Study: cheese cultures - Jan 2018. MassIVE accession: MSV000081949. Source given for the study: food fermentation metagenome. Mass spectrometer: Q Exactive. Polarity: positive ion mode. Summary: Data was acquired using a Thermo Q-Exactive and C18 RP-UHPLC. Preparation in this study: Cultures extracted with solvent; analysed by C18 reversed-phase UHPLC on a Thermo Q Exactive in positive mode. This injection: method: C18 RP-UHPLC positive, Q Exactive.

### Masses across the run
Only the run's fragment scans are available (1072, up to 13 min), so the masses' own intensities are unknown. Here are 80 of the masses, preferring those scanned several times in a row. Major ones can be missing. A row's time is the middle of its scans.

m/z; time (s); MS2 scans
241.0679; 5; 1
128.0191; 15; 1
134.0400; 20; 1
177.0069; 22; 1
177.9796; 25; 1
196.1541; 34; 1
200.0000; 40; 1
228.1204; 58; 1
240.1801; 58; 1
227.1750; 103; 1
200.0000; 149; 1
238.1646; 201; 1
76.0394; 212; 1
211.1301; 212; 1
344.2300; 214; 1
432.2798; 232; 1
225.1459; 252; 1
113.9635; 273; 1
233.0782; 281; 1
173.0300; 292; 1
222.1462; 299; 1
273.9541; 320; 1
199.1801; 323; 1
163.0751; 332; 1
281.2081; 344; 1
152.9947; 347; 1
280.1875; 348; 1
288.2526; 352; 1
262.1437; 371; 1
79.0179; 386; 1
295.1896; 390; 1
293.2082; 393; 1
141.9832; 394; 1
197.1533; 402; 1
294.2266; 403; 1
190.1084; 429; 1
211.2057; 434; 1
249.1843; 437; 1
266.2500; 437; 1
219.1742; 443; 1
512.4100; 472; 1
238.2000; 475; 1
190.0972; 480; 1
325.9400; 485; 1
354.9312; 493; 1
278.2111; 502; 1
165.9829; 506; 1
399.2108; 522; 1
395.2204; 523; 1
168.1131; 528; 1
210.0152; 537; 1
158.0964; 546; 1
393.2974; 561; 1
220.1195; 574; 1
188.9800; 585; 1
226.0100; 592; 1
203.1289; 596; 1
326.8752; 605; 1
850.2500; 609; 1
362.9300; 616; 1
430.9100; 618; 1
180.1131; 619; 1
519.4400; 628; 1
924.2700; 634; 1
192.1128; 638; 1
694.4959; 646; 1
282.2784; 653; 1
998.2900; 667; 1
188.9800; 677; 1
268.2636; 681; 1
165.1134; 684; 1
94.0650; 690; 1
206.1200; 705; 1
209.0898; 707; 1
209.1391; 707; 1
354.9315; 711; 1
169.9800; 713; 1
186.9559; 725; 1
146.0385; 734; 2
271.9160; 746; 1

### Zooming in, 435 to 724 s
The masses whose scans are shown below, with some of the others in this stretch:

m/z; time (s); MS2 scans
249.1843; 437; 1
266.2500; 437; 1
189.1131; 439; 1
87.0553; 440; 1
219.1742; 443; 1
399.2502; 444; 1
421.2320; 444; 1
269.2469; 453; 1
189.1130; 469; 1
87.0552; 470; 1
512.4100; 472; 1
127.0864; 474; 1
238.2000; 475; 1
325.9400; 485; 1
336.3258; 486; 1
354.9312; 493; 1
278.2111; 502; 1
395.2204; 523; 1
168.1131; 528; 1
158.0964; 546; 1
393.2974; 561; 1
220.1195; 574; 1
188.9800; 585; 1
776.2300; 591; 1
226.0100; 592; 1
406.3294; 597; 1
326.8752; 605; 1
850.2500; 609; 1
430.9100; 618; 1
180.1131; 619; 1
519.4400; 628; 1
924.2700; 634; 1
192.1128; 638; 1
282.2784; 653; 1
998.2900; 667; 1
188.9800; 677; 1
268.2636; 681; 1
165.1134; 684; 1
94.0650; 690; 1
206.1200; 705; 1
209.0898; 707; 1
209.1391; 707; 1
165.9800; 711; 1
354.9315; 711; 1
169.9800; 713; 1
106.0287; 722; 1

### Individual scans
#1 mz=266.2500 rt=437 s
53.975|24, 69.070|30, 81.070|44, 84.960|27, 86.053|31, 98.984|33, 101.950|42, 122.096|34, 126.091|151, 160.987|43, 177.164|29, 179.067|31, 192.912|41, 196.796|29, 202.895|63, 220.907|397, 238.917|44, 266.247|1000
No formula scored well. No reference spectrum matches.

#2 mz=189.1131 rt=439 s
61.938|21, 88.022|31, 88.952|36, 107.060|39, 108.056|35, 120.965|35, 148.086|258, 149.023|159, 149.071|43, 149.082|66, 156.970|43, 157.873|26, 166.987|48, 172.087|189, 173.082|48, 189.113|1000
Composition C10H13N4+; not identified further. Estimated probability 0.99.
Assigned peaks:
  189.113 C10H13N4+ precursor
  173.082 C9H9N4+ (CH4 lost)
  172.087 C10H10N3+ (NH3 lost)
  149.082 C7H9N4+ (C3H4 lost)
  148.086 C8H10N3+ (C2H3N lost)
  108.056 C5H6N3+ (C5H7N lost)
  107.060 C6H7N2+ (C4H6N2 lost)

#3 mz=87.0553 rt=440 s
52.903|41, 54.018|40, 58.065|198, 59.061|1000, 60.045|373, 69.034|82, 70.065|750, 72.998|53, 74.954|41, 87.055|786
Likely formula C3H6N2O ([M+H]+, ion C3H7N2O+). Estimated probability 0.95. Likely class: Carboxylic acids and derivatives.
Assigned peaks:
  87.055 C3H7N2O+ precursor
  60.045 C2H6NO+ (HCN lost)
  59.061 C2H7N2+ (CO lost)
Candidates for C3H6N2O [M+H]+, with the chance of each:
  N-methanimidoyl-N-methylformamide, CN(C=N)C=O, p=0.31
  3-aminoazetidin-2-one, NC1CNC1=O, p=0.07
  N-(methyliminomethyl)formamide, CN=CNC=O, p=0.05
  other, p=0.57

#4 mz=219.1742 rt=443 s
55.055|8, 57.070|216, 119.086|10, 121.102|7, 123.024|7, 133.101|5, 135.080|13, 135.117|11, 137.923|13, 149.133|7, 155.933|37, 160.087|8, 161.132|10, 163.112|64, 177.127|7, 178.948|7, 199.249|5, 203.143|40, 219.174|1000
Likely formula C15H22O ([M+H]+, ion C15H23O+). Estimated probability 0.92.
Assigned peaks:
  219.174 C15H23O+ precursor
  203.143 C14H19O+ (CH4 lost)
  163.112 C11H15O+ (C4H8 lost)
  161.132 C12H17+ (C3H6O lost)
  135.117 C10H15+ (C5H8O lost)
  135.080 C9H11O+ (C6H12 lost)
  119.086 C9H11+ (C6H12O lost)
  57.070 C4H9+ (C11H14O lost)
Candidates, with the chance of each:
  3,5-Di-tert-butylbenzaldehyde, CC(C)(C)c1cc(C=O)cc(C(C)(C)C)c1 as [M+H]+, p=0.28
  C=C1C=C(C(C)(C)C)C(=O)C(C(C)(C)C)=C1 as [M+H]+, p=0.13
  3,5-Di-tert-butyl-4-hydroxybenzyl alcohol, CC(C)(C)c1cc(CO)cc(C(C)(C)C)c1O as [M+H-H2O]+, p=0.03
  other, p=0.56

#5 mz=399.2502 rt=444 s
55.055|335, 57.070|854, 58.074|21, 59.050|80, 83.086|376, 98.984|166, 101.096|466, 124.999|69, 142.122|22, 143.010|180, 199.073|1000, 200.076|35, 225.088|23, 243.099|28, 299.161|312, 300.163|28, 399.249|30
[M+H]+ of C18H39O7P: Tri(butoxyethyl)phosphate, CCCCOCCOP(=O)(OCCOCCCC)OCCOCCCC. Estimated probability 0.97. Likely class: Organic phosphoric acids and derivatives.
Assigned peaks:
  399.249 C18H40O7P+ precursor
  299.161 C12H28O6P+ (*OP(=O)(OCCOCCCC)OCCOCCCC)
  199.073 C6H16O5P+
  143.010 C2H8O5P+
  124.999 C2H6O4P+
  101.096 C6H13O+ (*CCOCCCC)
  98.984 H4O4P+
  83.086 C6H11+
  59.050 C3H7O+
  57.070 C4H9+ (*CCCC)
  55.055 C4H7+
Candidates for C18H39O7P [M+H]+, with the chance of each:
  Tri(butoxyethyl)phosphate, CCCCOCCOP(=O)(OCCOCCCC)OCCOCCCC, p=0.97
  other, p=0.03

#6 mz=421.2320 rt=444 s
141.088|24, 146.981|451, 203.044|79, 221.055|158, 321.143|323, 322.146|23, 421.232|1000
Elutes with scan 5, and the two masses fit one molecule, C18H39O7P, as [M+H]+ there and [M+Na]+ here. The ion is then C18H39NaO7P+.
Assigned peaks:
  421.232 C18H39NaO7P+ precursor
  321.143 C12H27NaO6P+ (C6H12O lost)
  221.055 C6H15NaO5P+
  203.044 C6H13NaO4P+
  146.981 C2H5NaO4P+
  141.088 C6H14NaO2+
Candidates for C18H39O7P [M+Na]+, with the chance of each:
  Tri(butoxyethyl)phosphate, CCCCOCCOP(=O)(OCCOCCCC)OCCOCCCC, p=0.17
  other, p=0.83

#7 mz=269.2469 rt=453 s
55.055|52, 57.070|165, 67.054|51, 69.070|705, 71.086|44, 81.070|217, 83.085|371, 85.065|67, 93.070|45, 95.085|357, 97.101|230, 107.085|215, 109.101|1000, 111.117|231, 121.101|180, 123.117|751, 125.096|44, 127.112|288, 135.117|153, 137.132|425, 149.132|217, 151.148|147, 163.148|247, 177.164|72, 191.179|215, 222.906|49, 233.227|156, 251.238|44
Likely formula C17H32O2 ([M+H]+, ion C17H33O2+). Estimated probability 0.86.
Assigned peaks:
  233.227 C17H29+ (2 H2O lost)
  191.179 C14H23+
  151.148 C11H19+ (C6H14O2 lost)
  137.132 C10H17+ (C7H16O2 lost)
  135.117 C10H15+
  127.112 C8H15O+ (C9H18O lost)
  125.096 C8H13O+ (C9H20O lost)
  123.117 C9H15+ (C8H18O2 lost)
  121.101 C9H13+
  111.117 C8H15+ (C9H18O2 lost)
  109.101 C8H13+ (C9H20O2 lost)
  107.085 C8H11+
  97.101 C7H13+ (C10H20O2 lost)
  95.085 C7H11+ (C10H22O2 lost)
  93.070 C7H9+
  85.065 C5H9O+ (C12H24O lost)
  83.085 C6H11+ (C11H22O2 lost)
  81.070 C6H9+ (C11H24O2 lost)
  71.086 C5H11+ (C12H22O2 lost)
  69.070 C5H9+
  67.054 C5H7+
  57.070 C4H9+
  55.055 C4H7+
Candidates for C17H32O2 [M+H]+, with the chance of each:
  CC(O)CC1C(C)(O)CCC2C(C)(C)CCCC21C, p=0.16
  other, p=0.84

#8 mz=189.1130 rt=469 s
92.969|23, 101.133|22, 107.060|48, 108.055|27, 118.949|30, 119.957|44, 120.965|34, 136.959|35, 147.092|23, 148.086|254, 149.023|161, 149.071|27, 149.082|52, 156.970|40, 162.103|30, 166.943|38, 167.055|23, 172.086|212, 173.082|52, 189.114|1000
Composition C10H13N4+; not identified further. Estimated probability 0.99.
Assigned peaks:
  189.114 C10H13N4+ precursor
  173.082 C9H9N4+ (CH4 lost)
  172.086 C10H10N3+ (NH3 lost)
  162.103 C9H12N3+ (HCN lost)
  149.082 C7H9N4+ (C3H4 lost)
  148.086 C8H10N3+ (C2H3N lost)
  147.092 C9H11N2+ (CH2N2 lost)
  108.055 C5H6N3+ (C5H7N lost)
  107.060 C6H7N2+ (C4H6N2 lost)

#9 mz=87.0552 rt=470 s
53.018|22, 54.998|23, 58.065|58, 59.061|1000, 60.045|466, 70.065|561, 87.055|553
Likely formula C3H6N2O ([M+H]+, ion C3H7N2O+). Estimated probability 0.95. Likely class: Carboxylic acids and derivatives.
Assigned peaks:
  87.055 C3H7N2O+ precursor
  60.045 C2H6NO+ (HCN lost)
  59.061 C2H7N2+ (CO lost)
Candidates for C3H6N2O [M+H]+, with the chance of each:
  N-methanimidoyl-N-methylformamide, CN(C=N)C=O, p=0.31
  3-aminoazetidin-2-one, NC1CNC1=O, p=0.07
  N-(methyliminomethyl)formamide, CN=CNC=O, p=0.05
  other, p=0.57

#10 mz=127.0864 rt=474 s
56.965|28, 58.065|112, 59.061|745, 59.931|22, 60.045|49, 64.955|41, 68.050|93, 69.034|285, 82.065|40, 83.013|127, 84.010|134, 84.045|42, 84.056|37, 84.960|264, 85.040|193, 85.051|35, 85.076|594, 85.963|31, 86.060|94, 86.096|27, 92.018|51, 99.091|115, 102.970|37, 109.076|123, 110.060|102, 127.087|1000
Composition C6H11N2O+; not identified further. Estimated probability 1.00.
Assigned peaks:
  127.087 C6H11N2O+ precursor
  110.060 C6H8NO+ (NH3 lost)
  109.076 C6H9N2+ (H2O lost)
  99.091 C5H11N2+ (CO lost)
  86.060 C4H8NO+ (C2H3N lost)
  85.076 C4H9N2+ (C2H2O lost)
  85.040 C3H5N2O+ (C3H6 lost)
  84.045 C4H6NO+ (C2H5N lost)
  82.065 C5H8N+ (CH3NO lost)
  69.034 C4H5O+ (C2H6N2 lost)
  68.050 C4H6N+ (C2H5NO lost)
  60.045 C2H6NO+ (C4H5N lost)
  59.061 C2H7N2+ (C4H4O lost)
  58.065 C3H8N+ (C3H3NO lost)

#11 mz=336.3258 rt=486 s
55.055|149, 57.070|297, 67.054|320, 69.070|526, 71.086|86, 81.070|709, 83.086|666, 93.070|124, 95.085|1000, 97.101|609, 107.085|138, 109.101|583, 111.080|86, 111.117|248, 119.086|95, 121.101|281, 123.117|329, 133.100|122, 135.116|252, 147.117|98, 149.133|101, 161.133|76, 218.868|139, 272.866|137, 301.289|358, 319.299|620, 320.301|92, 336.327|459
Composition C22H42NO+; not identified further. Estimated probability 0.99.
Assigned peaks:
  336.327 C22H42NO+ precursor
  319.299 C22H39O+ (NH3 lost)
  301.289 C22H37+ (H2O + NH3 lost)
  147.117 C11H15+
  135.116 C10H15+
  133.100 C10H13+
  123.117 C9H15+
  121.101 C9H13+
  119.086 C9H11+
  111.117 C8H15+
  111.080 C7H11O+
  109.101 C8H13+
  107.085 C8H11+
  97.101 C7H13+
  95.085 C7H11+
  93.070 C7H9+
  83.086 C6H11+
  81.070 C6H9+
  71.086 C5H11+
  69.070 C5H9+
  67.054 C5H7+
  57.070 C4H9+
  55.055 C4H7+

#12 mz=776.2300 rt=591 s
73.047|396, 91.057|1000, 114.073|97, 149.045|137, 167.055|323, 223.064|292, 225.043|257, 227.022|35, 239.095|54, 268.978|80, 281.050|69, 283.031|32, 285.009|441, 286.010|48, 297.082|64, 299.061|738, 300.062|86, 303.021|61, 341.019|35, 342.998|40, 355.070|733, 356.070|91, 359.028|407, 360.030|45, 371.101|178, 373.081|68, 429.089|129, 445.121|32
Reads as siloxane background ion. Estimated probability 0.95.

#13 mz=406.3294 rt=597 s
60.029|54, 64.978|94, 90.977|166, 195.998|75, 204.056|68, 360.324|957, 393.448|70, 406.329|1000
Mass differences fit CH2O2 to 360.324. Candidate ion formulas, none certain: C25H44NO3+ 0.47. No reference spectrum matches.

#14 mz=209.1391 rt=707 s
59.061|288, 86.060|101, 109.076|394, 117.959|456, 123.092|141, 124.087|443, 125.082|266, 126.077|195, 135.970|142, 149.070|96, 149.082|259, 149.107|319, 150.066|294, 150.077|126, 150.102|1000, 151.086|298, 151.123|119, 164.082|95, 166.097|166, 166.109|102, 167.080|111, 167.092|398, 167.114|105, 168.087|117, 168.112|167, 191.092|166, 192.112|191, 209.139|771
Composition C10H17N4O+; not identified further. Another ion of the same compound would help confirm this. Estimated probability 0.97.
Assigned peaks:
  209.139 C10H17N4O+ precursor
  192.112 C10H14N3O+ (NH3 lost)
  167.092 C7H11N4O+ (C3H6 lost)
  166.097 C8H12N3O+ (C2H5N lost)
  164.082 C8H10N3O+ (C2H7N lost)
  151.123 C9H15N2+ (CH2N2O lost)
  151.086 C8H11N2O+ (C2H6N2 lost)
  150.102 C8H12N3+ (C2H5NO lost)
  150.066 C7H8N3O+ (C3H9N lost)
  149.107 C9H13N2+ (CH4N2O lost)
  149.082 C7H9N4+ (C3H8O lost)
  149.070 C8H9N2O+ (C2H8N2 lost)
  125.082 C5H9N4+ (C5H8O lost)
  124.087 C6H10N3+ (C4H7NO lost)
  123.092 C7H11N2+ (C3H6N2O lost)
  109.076 C6H9N2+ (C4H8N2O lost)
  86.060 C4H8NO+ (C6H9N3 lost)
  59.061 C2H7N2+ (C8H10N2O lost)

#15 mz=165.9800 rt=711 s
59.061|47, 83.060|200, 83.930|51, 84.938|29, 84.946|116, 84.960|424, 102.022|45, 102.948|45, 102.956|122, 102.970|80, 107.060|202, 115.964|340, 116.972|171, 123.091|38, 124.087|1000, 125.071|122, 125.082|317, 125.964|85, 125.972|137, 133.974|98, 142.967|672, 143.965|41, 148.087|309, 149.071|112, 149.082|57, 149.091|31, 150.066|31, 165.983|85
No formula scored well. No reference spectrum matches.

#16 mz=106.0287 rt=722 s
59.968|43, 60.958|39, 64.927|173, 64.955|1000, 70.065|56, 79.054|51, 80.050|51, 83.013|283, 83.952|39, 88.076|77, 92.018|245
No formula scored well. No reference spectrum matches.

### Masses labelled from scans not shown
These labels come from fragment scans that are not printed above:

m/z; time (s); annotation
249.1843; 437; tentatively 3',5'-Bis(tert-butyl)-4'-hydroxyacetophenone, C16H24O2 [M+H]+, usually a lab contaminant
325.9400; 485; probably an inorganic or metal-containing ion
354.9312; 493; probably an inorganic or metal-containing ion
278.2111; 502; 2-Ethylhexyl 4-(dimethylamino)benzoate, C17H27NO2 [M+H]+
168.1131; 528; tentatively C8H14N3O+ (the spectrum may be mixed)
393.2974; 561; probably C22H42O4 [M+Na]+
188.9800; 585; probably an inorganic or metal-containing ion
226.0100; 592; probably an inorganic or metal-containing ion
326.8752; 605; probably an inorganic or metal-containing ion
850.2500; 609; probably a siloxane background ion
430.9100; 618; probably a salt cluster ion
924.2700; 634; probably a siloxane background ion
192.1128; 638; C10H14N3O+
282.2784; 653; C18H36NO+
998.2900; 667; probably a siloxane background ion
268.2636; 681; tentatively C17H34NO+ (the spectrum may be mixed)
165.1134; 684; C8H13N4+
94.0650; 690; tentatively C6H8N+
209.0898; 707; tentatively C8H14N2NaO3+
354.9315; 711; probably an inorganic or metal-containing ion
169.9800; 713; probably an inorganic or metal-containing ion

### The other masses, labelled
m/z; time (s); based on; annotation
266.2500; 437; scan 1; no label
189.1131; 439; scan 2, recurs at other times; C10H13N4+ (perhaps background, or a peak's tail)
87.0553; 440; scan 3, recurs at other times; probably C3H6N2O [M+H]+ (perhaps background, or a peak's tail)
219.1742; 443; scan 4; probably C15H22O [M+H]+
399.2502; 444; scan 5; Tri(butoxyethyl)phosphate, C18H39O7P [M+H]+, usually a lab contaminant
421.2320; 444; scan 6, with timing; probably [M+Na]+ of the molecule that gives 399.2502 (Tri(butoxyethyl)phosphate), usually a lab contaminant
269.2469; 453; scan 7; probably C17H32O2 [M+H]+
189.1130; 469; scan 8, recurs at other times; C10H13N4+ (perhaps background, or a peak's tail)
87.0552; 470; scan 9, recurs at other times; probably C3H6N2O [M+H]+ (perhaps background, or a peak's tail)
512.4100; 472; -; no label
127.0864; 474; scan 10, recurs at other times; C6H11N2O+ (perhaps background, or a peak's tail)
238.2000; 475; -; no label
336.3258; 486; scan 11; C22H42NO+
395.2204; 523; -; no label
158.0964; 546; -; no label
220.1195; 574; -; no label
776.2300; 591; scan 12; probably a siloxane background ion
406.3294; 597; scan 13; no label
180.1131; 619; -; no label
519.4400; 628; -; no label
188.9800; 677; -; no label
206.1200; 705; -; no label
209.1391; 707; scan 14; probably C10H17N4O+
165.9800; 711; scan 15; no label
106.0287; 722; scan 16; no label

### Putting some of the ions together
- At 444 s, 2 masses probably come from one molecule, Tri(butoxyethyl)phosphate (C18H39O7P), usually a lab contaminant: 399.2502 [M+H]+ and 421.2320 [M+Na]+.